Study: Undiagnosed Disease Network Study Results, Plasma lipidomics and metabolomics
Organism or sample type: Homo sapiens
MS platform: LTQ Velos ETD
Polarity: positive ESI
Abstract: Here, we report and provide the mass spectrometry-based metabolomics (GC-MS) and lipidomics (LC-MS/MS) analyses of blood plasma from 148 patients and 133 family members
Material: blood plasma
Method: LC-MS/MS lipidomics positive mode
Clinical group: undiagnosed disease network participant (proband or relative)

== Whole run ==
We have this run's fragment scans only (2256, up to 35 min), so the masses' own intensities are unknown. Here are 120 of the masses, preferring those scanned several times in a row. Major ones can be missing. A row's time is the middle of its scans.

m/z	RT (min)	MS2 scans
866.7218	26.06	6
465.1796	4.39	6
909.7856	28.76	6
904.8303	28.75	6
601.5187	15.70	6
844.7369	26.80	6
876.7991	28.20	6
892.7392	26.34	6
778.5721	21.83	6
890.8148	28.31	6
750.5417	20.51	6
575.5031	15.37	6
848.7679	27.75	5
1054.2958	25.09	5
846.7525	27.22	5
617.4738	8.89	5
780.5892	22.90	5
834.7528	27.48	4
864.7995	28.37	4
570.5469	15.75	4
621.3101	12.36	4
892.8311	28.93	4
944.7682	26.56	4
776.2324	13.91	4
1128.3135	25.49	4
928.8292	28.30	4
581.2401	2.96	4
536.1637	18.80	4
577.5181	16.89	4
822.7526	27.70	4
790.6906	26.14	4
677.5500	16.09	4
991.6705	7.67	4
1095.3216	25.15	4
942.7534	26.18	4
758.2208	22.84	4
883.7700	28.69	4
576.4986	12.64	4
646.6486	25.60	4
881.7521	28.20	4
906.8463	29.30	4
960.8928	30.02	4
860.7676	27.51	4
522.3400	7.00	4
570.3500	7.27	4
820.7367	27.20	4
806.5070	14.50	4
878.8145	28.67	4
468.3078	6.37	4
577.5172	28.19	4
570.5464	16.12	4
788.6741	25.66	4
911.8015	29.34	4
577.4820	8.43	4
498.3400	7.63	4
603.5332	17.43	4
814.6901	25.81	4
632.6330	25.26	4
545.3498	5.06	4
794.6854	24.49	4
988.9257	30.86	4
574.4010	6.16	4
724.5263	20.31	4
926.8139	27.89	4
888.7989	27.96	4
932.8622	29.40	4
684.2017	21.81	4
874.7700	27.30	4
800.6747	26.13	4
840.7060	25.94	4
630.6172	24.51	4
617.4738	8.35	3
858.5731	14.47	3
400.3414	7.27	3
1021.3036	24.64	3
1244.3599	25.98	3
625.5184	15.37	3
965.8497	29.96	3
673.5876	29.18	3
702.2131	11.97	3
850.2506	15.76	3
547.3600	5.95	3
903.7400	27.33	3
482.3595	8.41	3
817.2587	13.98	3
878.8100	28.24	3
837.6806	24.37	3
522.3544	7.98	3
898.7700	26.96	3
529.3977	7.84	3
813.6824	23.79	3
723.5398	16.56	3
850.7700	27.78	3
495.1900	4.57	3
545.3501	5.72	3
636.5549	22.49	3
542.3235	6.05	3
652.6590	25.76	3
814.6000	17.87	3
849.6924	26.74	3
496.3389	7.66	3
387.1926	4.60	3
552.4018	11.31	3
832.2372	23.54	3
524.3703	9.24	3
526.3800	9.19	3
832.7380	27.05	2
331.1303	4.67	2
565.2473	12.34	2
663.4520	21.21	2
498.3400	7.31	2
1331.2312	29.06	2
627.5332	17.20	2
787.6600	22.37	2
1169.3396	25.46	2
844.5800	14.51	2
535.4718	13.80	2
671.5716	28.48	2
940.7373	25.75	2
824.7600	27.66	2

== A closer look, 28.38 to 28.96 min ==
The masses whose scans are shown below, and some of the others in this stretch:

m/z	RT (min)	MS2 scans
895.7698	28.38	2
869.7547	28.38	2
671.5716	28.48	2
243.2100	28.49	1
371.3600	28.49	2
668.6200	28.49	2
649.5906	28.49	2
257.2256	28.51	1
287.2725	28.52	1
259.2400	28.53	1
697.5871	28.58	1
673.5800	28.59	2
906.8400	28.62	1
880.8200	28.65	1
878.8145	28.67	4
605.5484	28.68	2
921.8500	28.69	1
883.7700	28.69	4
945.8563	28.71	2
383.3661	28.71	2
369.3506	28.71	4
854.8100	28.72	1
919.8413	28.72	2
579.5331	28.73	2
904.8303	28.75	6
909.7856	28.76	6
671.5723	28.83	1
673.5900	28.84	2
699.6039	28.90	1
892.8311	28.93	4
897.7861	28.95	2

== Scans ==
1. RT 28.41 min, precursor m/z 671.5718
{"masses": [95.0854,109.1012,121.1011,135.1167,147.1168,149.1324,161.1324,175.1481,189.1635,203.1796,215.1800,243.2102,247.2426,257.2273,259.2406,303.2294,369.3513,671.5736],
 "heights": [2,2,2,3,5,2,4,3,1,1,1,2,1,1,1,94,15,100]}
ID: C45H76O2, [M+Na]+: CE 18:2 or an isomer (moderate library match). (cholesteryl ester).
Fragment ions:
121.1011 C9H13+
161.1324 C12H17+
303.2294 C18H32NaO2+
369.3513 C27H45+
671.5736 precursor

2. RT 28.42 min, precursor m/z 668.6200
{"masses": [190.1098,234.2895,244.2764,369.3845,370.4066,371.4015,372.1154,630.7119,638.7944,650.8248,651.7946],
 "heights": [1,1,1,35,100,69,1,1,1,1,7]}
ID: Ion formula probably C41H82NO5+. This scan alone may not settle the call.

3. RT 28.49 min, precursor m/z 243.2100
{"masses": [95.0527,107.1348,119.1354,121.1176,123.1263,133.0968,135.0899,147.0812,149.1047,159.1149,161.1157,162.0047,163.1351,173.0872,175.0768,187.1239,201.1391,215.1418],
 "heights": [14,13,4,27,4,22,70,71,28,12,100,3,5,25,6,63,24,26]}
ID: Composition C18H27+; not identified further. This scan alone may not settle the call. Some main peaks are unassigned, so the spectrum may be mixed.

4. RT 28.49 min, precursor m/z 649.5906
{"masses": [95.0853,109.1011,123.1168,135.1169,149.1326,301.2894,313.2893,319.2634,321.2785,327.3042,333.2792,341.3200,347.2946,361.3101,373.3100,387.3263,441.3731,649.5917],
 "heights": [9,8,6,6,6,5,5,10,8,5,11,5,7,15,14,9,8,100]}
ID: Elutes with scan 1, and the two masses fit one molecule, C45H76O2, as [M+Na]+ there and [M+H]+ here. That would make the ion C45H77O2+.
Fragment ions:
95.0853 C7H11+
109.1011 C8H13+
123.1168 C9H15+
135.1169 C10H15+
149.1326 C11H17+
301.2894 C22H37+
313.2893 C23H37+
319.2634 C21H35O2+
321.2785 C21H37O2+
327.3042 C24H39+
333.2792 C22H37O2+
341.3200 C25H41+
347.2946 C23H39O2+
361.3101 C24H41O2+
373.3100 C25H41O2+
387.3263 C26H43O2+
441.3731 C30H49O2+
649.5917 precursor

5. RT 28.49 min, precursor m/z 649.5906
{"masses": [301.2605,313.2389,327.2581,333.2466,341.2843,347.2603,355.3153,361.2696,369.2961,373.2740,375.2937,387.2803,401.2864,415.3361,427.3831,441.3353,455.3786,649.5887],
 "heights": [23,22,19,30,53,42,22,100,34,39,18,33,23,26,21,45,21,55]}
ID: Comes out with scan 1, and the two masses fit one molecule, C45H76O2, as [M+Na]+ there and [M+H]+ here. That would make the ion C45H77O2+.

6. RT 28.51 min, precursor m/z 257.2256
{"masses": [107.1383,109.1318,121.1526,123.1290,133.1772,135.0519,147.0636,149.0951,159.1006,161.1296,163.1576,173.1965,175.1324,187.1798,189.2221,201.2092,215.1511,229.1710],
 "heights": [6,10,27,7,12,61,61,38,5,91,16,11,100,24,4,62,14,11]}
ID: Composition C19H29+; not identified further. This scan alone may not settle the call. Some main peaks are unassigned, so the spectrum may be mixed.

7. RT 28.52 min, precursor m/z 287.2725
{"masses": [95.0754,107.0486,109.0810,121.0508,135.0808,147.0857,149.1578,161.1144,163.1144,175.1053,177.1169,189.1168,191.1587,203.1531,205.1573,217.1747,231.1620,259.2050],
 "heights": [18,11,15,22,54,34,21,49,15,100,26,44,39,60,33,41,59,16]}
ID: Composition C21H35+; not identified further. This scan alone may not settle the call. Some main peaks are unassigned, so the spectrum may be mixed.

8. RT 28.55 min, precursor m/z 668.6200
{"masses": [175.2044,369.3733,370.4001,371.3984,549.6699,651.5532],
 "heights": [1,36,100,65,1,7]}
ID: Ion formula probably C41H82NO5+. This scan alone may not settle the call.

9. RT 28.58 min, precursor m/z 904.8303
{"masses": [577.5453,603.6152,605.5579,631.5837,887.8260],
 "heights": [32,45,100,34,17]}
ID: Composition C57H110NO6+; not identified further.

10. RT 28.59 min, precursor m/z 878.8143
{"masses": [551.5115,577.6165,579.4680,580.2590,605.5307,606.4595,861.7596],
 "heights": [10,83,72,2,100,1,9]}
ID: Ion formula probably C55H108NO6+. Some main peaks are unassigned, so the spectrum may be mixed.

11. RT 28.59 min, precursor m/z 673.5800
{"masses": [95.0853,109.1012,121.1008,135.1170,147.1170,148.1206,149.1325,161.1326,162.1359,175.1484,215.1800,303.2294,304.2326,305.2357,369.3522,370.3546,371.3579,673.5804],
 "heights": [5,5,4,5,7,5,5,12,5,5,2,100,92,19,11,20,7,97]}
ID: Ion formula probably C45H76NaO2+. What was isolated is the M+2 isotope of that ion.

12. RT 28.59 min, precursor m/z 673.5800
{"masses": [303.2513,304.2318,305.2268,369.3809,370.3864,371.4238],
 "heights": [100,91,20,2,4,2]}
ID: Ion formula probably C45H76NaO2+. What was isolated is the M+2 isotope of that ion.

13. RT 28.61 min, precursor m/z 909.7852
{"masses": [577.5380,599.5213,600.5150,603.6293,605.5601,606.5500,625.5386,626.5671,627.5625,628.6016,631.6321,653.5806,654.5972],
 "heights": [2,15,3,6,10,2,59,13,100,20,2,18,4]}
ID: Composition C57H106NaO6+; not identified further. This scan alone may not settle the call.

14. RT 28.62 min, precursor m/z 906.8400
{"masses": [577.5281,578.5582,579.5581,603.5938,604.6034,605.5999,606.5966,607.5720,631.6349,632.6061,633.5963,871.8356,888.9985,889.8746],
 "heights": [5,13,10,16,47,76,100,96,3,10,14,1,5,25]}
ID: Ion formula probably C57H110NO6+. What was isolated is the M+2 isotope of that ion.

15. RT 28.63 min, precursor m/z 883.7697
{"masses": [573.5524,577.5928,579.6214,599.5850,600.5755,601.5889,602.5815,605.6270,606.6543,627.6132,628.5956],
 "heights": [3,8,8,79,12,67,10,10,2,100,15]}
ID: Composition C55H104NaO6+; not identified further. This scan alone may not settle the call.

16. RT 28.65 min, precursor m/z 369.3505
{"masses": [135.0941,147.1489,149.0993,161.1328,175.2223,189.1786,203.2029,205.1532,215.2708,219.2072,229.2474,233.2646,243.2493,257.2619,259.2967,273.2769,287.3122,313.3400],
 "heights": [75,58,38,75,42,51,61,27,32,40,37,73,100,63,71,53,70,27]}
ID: Composition C27H45+; not identified further. This scan alone may not settle the call. Some main peaks are unassigned, so the spectrum may be mixed.

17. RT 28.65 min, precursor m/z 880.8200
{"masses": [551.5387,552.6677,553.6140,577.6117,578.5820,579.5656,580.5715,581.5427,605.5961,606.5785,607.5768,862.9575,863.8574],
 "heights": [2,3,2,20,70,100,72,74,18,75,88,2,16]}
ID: Ion formula probably C55H108NO6+. What was isolated is the M+2 isotope of that ion.

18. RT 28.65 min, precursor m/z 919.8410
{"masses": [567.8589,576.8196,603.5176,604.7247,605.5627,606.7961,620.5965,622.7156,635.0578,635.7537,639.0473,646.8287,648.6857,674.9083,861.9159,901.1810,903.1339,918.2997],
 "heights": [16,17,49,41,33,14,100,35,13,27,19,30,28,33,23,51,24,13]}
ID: Ion formula probably C57H111N2O6+. This ion alone may not settle the call.

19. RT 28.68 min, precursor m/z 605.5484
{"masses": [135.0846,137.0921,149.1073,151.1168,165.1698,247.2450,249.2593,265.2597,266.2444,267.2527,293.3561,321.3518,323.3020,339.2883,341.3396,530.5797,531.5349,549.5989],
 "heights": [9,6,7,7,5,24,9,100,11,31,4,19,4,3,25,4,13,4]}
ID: Ion formula probably C39H73O4+.

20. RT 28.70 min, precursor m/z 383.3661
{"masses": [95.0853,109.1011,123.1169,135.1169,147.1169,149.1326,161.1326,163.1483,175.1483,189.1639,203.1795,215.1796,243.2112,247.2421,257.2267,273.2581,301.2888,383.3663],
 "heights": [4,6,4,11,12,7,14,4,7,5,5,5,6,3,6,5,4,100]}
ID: Composition C28H47+; not identified further. Class: Steroids and steroid derivatives.
Fragment ions:
95.0853 C7H11+
109.1011 C8H13+
123.1169 C9H15+
135.1169 C10H15+
147.1169 C11H15+
149.1326 C11H17+
161.1326 C12H17+
163.1483 C12H19+
175.1483 C13H19+
189.1639 C14H21+
203.1795 C15H23+
215.1796 C16H23+
243.2112 C18H27+
247.2421 C18H31+
257.2267 C19H29+
273.2581 C20H33+
301.2888 C22H37+
383.3663 precursor

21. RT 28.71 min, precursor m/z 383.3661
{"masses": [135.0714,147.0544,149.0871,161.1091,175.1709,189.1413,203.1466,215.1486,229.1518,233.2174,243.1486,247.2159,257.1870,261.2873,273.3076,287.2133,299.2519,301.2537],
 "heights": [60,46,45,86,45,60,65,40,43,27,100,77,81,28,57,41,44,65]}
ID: Composition C28H47+; not identified further. This scan alone may not settle the call. Some main peaks are unassigned, so the spectrum may be mixed.

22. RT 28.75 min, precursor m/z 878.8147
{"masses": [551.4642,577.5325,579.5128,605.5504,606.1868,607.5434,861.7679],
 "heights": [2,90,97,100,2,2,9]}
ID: Likely formula C55H104O6 ([M+NH4]+, ion C55H108NO6+).

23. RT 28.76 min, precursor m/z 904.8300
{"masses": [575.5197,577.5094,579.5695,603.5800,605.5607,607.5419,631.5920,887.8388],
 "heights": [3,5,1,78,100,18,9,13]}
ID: Ion formula probably C57H110NO6+. This scan alone may not settle the call.

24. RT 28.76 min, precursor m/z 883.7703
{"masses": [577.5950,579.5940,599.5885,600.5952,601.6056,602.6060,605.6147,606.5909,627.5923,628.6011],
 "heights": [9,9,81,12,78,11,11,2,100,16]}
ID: Appears at about the same time as scan 22, and the two masses fit one molecule, C55H104O6, as [M+NH4]+ there and [M+Na]+ here. So this ion is probably C55H104NaO6+.

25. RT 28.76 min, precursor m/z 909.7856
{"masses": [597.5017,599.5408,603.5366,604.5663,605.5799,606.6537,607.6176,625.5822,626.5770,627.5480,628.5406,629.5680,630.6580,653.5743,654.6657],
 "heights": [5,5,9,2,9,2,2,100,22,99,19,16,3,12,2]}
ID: Composition C57H106NaO6+; not identified further. This scan alone may not settle the call.

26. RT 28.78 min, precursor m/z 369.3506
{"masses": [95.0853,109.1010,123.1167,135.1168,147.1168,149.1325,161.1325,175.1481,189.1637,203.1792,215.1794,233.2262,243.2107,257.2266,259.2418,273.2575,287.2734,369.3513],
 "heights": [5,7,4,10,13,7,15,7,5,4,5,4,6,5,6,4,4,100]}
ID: Composition C27H45+; not identified further. Class: Steroids and steroid derivatives.
Fragment ions:
95.0853 C7H11+
109.1010 C8H13+
123.1167 C9H15+
135.1168 C10H15+
147.1168 C11H15+
149.1325 C11H17+
161.1325 C12H17+
175.1481 C13H19+
189.1637 C14H21+
203.1792 C15H23+
215.1794 C16H23+
233.2262 C17H29+
243.2107 C18H27+
257.2266 C19H29+
259.2418 C19H31+
273.2575 C20H33+
287.2734 C21H35+
369.3513 precursor

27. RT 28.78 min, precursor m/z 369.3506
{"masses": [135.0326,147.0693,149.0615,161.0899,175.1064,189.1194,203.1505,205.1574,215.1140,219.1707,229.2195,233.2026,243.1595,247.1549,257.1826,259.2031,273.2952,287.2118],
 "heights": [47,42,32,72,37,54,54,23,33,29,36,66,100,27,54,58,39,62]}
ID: Composition C27H45+; not identified further. This scan alone may not settle the call. Some main peaks are unassigned, so the spectrum may be mixed.

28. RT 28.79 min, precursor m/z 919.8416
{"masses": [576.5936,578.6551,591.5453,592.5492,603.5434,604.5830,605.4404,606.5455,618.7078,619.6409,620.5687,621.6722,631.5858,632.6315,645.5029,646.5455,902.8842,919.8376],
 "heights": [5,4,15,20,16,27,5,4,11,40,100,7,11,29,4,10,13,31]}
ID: Composition C57H111N2O6+; not identified further. This ion alone may not settle the call.

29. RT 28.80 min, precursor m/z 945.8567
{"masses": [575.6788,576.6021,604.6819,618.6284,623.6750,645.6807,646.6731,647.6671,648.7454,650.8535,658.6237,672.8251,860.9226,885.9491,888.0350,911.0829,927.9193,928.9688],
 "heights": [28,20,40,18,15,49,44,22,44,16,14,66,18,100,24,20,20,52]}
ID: Ion formula probably C59H113N2O6+. This ion alone may not settle the call.

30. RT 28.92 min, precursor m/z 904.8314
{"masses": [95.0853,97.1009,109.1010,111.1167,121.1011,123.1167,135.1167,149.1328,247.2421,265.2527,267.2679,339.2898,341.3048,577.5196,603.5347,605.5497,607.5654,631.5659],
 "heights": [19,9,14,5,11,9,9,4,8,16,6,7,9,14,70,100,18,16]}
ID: [M+NH4]+ of TG 54:2, C57H106O6 (rule-based lipid annotation).
Fragment ions:
95.0853 C7H11+
97.1009 C7H13+
109.1010 C8H13+
111.1167 C8H15+
121.1011 C9H13+
123.1167 C9H15+
135.1167 C10H15+
247.2421 C18H31+
265.2527 C18H33O+
267.2679 C18H35O+
339.2898 C21H39O3+
341.3048 C21H41O3+
577.5196 C37H69O4+
603.5347 C39H71O4+
605.5497 C39H73O4+
607.5654 C39H75O4+
631.5659 C41H75O4+

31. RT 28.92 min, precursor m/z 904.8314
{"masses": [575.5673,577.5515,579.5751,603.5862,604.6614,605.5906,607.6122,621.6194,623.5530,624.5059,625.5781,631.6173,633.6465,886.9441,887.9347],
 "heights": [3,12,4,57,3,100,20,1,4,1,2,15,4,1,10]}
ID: Ion formula probably C57H110NO6+.

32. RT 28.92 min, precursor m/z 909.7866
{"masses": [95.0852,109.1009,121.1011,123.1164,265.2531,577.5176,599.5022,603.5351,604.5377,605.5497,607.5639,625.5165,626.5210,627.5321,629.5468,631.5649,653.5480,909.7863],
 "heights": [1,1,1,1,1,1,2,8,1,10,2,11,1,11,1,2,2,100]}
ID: Comes out with scan 30, and together they fit one molecule, C57H106O6, as [M+NH4]+ there and [M+Na]+ here. The ion is then C57H106NaO6+.
Fragment ions:
95.0852 C7H11+
109.1009 C8H13+
121.1011 C9H13+
123.1164 C9H15+
265.2531 C18H33O+
603.5351 C39H71O4+
625.5165 C39H70NaO4+
629.5468 C39H74NaO4+
653.5480 C41H74NaO4+
909.7863 precursor

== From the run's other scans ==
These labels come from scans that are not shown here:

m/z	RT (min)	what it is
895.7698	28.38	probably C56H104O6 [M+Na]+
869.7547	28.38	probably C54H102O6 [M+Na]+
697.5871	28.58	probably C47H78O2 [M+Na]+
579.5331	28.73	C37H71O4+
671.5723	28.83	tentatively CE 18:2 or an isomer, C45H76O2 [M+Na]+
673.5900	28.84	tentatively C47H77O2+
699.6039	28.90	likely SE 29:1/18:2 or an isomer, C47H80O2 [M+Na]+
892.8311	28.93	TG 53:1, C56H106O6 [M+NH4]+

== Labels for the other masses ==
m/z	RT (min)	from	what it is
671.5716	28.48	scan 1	tentatively CE 18:2 or an isomer, C45H76O2 [M+Na]+
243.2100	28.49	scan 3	probably C18H27+ (the spectrum may be mixed)
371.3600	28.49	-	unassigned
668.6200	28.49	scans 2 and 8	tentatively C41H82NO5+
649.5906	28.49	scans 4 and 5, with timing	probably [M+H]+ of the molecule that gives 671.5716 (tentatively CE 18:2 or an isomer)
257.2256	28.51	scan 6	probably C19H29+ (the spectrum may be mixed)
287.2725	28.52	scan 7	probably C21H35+ (the spectrum may be mixed)
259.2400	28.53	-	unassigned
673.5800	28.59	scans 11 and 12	perhaps an isotope peak of C45H76NaO2+
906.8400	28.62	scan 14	perhaps an isotope peak of C57H110NO6+
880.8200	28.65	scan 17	perhaps an isotope peak of C55H108NO6+
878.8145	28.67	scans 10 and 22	probably C55H104O6 [M+NH4]+
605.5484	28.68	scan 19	tentatively C39H73O4+
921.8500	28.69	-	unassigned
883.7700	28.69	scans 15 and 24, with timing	probably [M+Na]+ of the molecule that gives 878.8145 (C55H104O6)
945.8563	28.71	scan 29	tentatively C59H113N2O6+
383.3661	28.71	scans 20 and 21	C28H47+
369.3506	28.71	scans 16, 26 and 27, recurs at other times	probably C27H45+ (the spectrum may be mixed) (perhaps background, or a peak's tail)
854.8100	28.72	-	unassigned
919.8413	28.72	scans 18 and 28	tentatively C57H111N2O6+
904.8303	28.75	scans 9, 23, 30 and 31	TG 54:2, C57H106O6 [M+NH4]+
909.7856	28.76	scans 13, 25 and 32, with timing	probably [M+Na]+ of the molecule that gives 904.8303 (TG 54:2)
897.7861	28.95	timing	probably [M+Na]+ of the molecule that gives 892.8311 (TG 53:1)

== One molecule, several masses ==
- At 28.48 min, 2 masses probably come from one molecule, tentatively CE 18:2 or an isomer (C45H76O2): 671.5716 [M+Na]+ and 649.5906 [M+H]+.
- At 28.67 min, 2 masses probably come from one molecule, C55H104O6: 878.8145 [M+NH4]+ and 883.7700 [M+Na]+.
- At 28.75 min, 2 masses probably come from one molecule, TG 54:2 (C57H106O6): 904.8303 [M+NH4]+ and 909.7856 [M+Na]+.
- At 28.93 min, 2 masses probably come from one molecule, TG 53:1 (C56H106O6): 892.8311 [M+NH4]+ and 897.7861 [M+Na]+.